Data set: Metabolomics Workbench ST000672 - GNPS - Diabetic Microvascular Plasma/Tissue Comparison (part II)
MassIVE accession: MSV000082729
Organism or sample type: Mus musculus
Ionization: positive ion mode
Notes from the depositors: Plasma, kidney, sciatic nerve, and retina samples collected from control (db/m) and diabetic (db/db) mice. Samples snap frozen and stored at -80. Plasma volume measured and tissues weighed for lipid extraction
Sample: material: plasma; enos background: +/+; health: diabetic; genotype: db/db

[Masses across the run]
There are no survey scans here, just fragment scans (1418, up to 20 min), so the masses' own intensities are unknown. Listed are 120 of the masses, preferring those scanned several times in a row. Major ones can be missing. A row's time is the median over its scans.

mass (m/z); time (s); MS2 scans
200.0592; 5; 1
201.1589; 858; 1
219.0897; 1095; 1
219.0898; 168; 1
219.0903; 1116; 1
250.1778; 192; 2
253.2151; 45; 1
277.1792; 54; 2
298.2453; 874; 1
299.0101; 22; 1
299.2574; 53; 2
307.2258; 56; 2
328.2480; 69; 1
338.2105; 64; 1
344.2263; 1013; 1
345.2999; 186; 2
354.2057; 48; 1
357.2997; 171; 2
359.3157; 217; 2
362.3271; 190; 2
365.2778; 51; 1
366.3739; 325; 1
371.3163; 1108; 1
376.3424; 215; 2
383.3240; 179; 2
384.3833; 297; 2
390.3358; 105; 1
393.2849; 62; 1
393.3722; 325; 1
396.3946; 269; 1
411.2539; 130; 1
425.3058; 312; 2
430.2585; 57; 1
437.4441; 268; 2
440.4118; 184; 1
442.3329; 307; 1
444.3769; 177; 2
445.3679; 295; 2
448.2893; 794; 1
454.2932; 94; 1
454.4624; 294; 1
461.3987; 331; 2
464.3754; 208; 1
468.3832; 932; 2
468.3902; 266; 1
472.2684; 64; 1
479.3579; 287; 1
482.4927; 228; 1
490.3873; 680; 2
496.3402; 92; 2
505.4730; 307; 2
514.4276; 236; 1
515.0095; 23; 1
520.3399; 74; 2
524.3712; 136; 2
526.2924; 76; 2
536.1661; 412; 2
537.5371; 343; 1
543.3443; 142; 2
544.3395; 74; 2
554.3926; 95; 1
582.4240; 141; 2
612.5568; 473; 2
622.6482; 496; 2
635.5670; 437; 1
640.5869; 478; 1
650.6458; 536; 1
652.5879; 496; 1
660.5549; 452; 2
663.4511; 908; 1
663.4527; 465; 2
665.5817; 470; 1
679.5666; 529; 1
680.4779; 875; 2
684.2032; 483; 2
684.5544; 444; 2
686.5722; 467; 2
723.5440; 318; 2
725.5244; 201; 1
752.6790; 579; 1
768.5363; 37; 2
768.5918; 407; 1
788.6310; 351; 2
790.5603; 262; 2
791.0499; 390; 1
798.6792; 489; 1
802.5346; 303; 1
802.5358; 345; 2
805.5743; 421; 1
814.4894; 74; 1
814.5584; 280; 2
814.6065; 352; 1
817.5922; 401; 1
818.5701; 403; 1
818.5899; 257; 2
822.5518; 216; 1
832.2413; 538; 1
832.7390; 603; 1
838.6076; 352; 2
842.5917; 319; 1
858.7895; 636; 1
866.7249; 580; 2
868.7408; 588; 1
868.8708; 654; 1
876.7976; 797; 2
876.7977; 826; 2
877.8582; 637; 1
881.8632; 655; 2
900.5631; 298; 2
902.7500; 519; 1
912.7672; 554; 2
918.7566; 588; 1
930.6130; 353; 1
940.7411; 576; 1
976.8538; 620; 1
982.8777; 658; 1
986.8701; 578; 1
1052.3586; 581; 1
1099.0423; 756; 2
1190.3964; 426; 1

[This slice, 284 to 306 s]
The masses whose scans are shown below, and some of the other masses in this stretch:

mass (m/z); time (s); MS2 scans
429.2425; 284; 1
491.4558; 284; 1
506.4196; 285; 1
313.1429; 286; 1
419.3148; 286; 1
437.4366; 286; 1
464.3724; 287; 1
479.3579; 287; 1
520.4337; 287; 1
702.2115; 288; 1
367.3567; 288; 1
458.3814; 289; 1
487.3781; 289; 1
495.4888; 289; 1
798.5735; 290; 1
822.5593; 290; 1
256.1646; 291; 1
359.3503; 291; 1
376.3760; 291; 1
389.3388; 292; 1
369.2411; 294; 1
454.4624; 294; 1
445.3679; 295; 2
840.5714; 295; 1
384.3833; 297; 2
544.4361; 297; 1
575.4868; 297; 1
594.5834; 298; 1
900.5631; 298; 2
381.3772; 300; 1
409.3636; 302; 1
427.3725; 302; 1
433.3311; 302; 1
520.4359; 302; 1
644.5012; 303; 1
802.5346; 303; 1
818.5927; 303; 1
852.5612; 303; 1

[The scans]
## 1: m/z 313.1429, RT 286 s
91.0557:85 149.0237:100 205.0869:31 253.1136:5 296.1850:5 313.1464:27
Likely Benzyl butyl phthalate, CCCCOC(=O)c1ccccc1C(=O)OCc1ccccc1 or a close isomer (C19H20O4, [M+H]+). Confidence 0.81.
Peak formulas, by exact mass: 313.1464 C19H21O4+ (precursor) | 205.0869 C12H13O3+ | 149.0237 C8H5O3+
Structure candidates for C19H20O4 [M+H]+, most likely first: Benzyl butyl phthalate, CCCCOC(=O)c1ccccc1C(=O)OCc1ccccc1 (0.45) | not listed (0.55)

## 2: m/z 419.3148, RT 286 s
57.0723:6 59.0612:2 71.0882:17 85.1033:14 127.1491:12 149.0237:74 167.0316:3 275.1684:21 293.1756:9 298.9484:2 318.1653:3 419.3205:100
By mass alone: 127.1491 C9H19+. Candidate ion formulas, none certain: C26H43O4+, score 0.28. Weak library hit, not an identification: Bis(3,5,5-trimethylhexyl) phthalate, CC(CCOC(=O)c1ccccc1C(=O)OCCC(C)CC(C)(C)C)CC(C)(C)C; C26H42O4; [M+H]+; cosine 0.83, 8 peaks.

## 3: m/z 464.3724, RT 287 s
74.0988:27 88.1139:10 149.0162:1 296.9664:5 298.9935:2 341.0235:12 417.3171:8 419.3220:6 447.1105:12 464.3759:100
Tentative composition C28H50NO4+. A better scan would help confirm this.

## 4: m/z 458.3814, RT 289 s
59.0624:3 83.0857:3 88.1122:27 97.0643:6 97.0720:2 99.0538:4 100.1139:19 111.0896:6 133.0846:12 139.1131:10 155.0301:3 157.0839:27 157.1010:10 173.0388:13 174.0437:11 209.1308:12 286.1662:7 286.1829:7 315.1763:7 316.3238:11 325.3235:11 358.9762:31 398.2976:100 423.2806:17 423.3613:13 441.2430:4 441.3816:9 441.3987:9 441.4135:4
By mass alone: 157.1010 C12H13+, 139.1131 C9H15O+, 88.1122 C5H14N+.

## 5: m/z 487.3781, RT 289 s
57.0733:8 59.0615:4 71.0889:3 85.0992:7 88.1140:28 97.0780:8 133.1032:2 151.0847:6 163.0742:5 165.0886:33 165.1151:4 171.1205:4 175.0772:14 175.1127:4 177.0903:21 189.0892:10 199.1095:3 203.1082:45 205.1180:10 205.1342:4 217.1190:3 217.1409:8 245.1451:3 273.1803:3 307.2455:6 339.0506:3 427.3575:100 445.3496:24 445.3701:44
Neutral losses: C2H2O to 445.3701, C2H4O2 to 427.3575.

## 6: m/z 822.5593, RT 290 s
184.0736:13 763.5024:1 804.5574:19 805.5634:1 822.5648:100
Ion C46H81NO9P+, likely [M+H]+ of C46H80NO9P; structure open. Confidence 0.95.
Peak formulas, by exact mass: 822.5648 C46H81NO9P+ (precursor) | 804.5574 C46H79NO8P+ (H2O lost) | 184.0736 C5H15NO4P+

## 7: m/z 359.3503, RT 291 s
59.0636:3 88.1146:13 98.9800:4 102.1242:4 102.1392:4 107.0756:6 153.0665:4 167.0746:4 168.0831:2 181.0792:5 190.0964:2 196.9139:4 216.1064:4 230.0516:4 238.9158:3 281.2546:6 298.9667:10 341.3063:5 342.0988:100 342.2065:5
Tentative composition C22H47O3+. Another ion of the same compound would help confirm this.

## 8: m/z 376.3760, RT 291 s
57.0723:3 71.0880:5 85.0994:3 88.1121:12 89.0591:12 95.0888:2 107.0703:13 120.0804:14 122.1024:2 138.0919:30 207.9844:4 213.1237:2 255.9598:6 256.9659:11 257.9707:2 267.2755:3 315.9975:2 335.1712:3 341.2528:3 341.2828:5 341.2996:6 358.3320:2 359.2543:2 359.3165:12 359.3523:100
[M+NH4]+ of C22H46O3; a weak lead is 2-(2-octadecoxyethoxy)ethanol, CCCCCCCCCCCCCCCCCCOCCOCCO or something close to it. Confidence 0.54.
Peak formulas, by exact mass: 359.3523 C22H47O3+ (NH3 lost) | 107.0703 C4H11O3+

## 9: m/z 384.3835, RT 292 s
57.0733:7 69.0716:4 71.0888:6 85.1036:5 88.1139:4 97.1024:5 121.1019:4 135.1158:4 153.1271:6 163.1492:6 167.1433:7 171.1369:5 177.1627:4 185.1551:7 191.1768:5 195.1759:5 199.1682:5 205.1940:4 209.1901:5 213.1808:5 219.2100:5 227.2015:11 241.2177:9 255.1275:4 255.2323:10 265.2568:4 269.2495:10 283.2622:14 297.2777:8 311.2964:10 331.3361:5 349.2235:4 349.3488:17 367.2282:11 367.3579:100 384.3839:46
Ion formula C24H50NO2+; adduct and structure open. Confidence 0.99.
Peak formulas, by exact mass: 384.3839 C24H50NO2+ (precursor) | 367.3579 C24H47O2+ (NH3 lost) | 349.3488 C24H45O+ (H2O + NH3 lost) | 331.3361 C24H43+ (2 H2O + NH3 lost) | 311.2964 C20H39O2+ (C4H11N lost) | 283.2622 C18H35O2+ | 269.2495 C17H33O2+ | 255.2323 C16H31O2+ | 241.2177 C15H29O2+ | 227.2015 C14H27O2+ | 209.1901 C14H25O+ | 195.1759 C13H23O+ | 185.1551 C11H21O2+ | 167.1433 C11H19O+ | 163.1492 C12H19+ | 153.1271 C10H17O+ | 97.1024 C7H13+

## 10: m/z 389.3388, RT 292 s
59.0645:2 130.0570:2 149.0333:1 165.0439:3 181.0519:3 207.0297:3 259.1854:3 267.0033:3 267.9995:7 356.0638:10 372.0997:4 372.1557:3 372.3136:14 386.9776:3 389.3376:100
Ion formula C24H46NaO2+; adduct and structure open. Another ion of the same compound would help confirm this.

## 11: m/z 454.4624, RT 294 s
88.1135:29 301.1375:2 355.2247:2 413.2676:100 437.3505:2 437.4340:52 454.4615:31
Tentative composition C29H60NO2+.

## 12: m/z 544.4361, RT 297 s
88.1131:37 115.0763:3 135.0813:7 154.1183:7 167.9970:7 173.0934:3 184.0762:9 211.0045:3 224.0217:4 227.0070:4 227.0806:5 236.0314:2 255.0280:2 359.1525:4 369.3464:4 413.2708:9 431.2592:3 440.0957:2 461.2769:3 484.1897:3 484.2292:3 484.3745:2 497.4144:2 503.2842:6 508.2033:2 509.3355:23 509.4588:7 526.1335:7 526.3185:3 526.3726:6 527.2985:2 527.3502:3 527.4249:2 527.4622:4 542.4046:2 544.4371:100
Tentative composition C34H58NO4+.

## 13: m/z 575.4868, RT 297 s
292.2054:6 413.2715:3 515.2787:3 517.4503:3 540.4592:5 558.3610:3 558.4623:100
Neutral losses: NH3 to 558.4623. Candidate ion formulas, none certain: C34H63N4O3+, score 0.45; C32H64N4NaO3+, score 0.12.

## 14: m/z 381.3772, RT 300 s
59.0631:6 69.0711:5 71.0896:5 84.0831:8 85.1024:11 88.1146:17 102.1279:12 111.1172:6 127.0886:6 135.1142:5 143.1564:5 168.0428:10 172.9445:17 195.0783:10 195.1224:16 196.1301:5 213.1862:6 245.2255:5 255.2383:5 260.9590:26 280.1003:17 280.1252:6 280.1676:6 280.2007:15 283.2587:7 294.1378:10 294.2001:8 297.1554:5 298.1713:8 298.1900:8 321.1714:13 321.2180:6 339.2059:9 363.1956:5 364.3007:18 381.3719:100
By mass alone: 111.1172 C8H15+, 102.1279 C6H16N+, 85.1024 C6H13+.

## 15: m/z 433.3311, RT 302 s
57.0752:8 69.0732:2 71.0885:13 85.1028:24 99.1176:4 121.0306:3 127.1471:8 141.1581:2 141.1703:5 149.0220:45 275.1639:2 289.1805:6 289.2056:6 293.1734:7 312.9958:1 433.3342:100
Ion formula C27H45O4+; adduct and structure open. A better scan would help confirm this.

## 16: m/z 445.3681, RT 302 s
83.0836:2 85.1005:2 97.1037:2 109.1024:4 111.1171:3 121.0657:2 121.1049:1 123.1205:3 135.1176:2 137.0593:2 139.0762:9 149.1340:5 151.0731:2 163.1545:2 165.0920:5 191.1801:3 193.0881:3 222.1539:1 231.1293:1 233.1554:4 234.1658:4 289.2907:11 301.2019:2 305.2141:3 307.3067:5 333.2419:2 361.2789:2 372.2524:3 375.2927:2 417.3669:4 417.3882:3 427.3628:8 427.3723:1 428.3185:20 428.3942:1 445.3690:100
Tentative composition C29H49O3+.

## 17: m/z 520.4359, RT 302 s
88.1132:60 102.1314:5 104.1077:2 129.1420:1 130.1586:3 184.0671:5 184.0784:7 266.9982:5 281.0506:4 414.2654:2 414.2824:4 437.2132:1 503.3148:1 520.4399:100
By mass alone: 88.1132 C5H14N+. Candidate ion formulas, none certain: C32H58NO4+, score 0.38.

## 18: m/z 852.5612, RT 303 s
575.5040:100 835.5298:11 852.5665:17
Ion C43H83NO13P+, likely [M+NH4]+ of C43H79O13P; structure open. Confidence 0.97.
Peak formulas, by exact mass: 852.5665 C43H83NO13P+ (precursor) | 575.5040 C37H67O4+

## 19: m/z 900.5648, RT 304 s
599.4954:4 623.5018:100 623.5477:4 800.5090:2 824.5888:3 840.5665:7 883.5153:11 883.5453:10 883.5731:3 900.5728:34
Level 3: PI 38:6 | C47H79O13P | [M+NH4]+. Sum composition; the individual chains are not resolved.

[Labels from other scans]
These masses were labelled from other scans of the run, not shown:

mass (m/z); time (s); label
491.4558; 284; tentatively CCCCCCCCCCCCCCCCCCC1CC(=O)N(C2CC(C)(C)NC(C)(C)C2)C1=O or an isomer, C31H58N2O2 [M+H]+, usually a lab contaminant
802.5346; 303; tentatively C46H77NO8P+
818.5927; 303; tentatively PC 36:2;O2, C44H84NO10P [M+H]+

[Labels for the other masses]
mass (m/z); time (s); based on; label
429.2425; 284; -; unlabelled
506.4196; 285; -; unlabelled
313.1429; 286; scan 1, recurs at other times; likely Benzyl butyl phthalate or an isomer, C19H20O4 [M+H]+, usually a lab contaminant (perhaps background, or a peak's tail)
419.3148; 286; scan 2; unlabelled
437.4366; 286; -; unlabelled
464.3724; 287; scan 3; tentatively C28H50NO4+
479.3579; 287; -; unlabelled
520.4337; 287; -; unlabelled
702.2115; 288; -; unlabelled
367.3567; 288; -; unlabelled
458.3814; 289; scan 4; unlabelled
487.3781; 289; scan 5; unlabelled
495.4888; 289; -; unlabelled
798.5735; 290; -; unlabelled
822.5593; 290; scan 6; probably C46H80NO9P [M+H]+
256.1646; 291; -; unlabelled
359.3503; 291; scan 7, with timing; probably [M+H]+ of the molecule that gives 376.3760 (tentatively 2-(2-octadecoxyethoxy)ethanol or an isomer), usually a lab contaminant
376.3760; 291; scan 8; tentatively 2-(2-octadecoxyethoxy)ethanol or an isomer, C22H46O3 [M+NH4]+, usually a lab contaminant
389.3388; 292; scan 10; probably C24H46NaO2+
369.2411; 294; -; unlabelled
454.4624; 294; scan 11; tentatively C29H60NO2+
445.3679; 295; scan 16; tentatively C29H49O3+
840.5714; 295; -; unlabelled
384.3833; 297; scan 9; C24H50NO2+
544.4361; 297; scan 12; tentatively C34H58NO4+
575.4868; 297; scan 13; unlabelled
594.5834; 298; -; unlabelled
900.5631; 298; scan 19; PI 38:6, C47H79O13P [M+NH4]+
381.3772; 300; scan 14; unlabelled
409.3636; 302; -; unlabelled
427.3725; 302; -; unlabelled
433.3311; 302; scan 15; probably C27H45O4+
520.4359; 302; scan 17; unlabelled
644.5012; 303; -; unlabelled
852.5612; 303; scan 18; probably C43H79O13P [M+NH4]+

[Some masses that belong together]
- At 291 s, 2 masses probably come from one molecule, tentatively 2-(2-octadecoxyethoxy)ethanol or an isomer (C22H46O3), usually a lab contaminant: 376.3760 [M+NH4]+ and 359.3503 [M+H]+.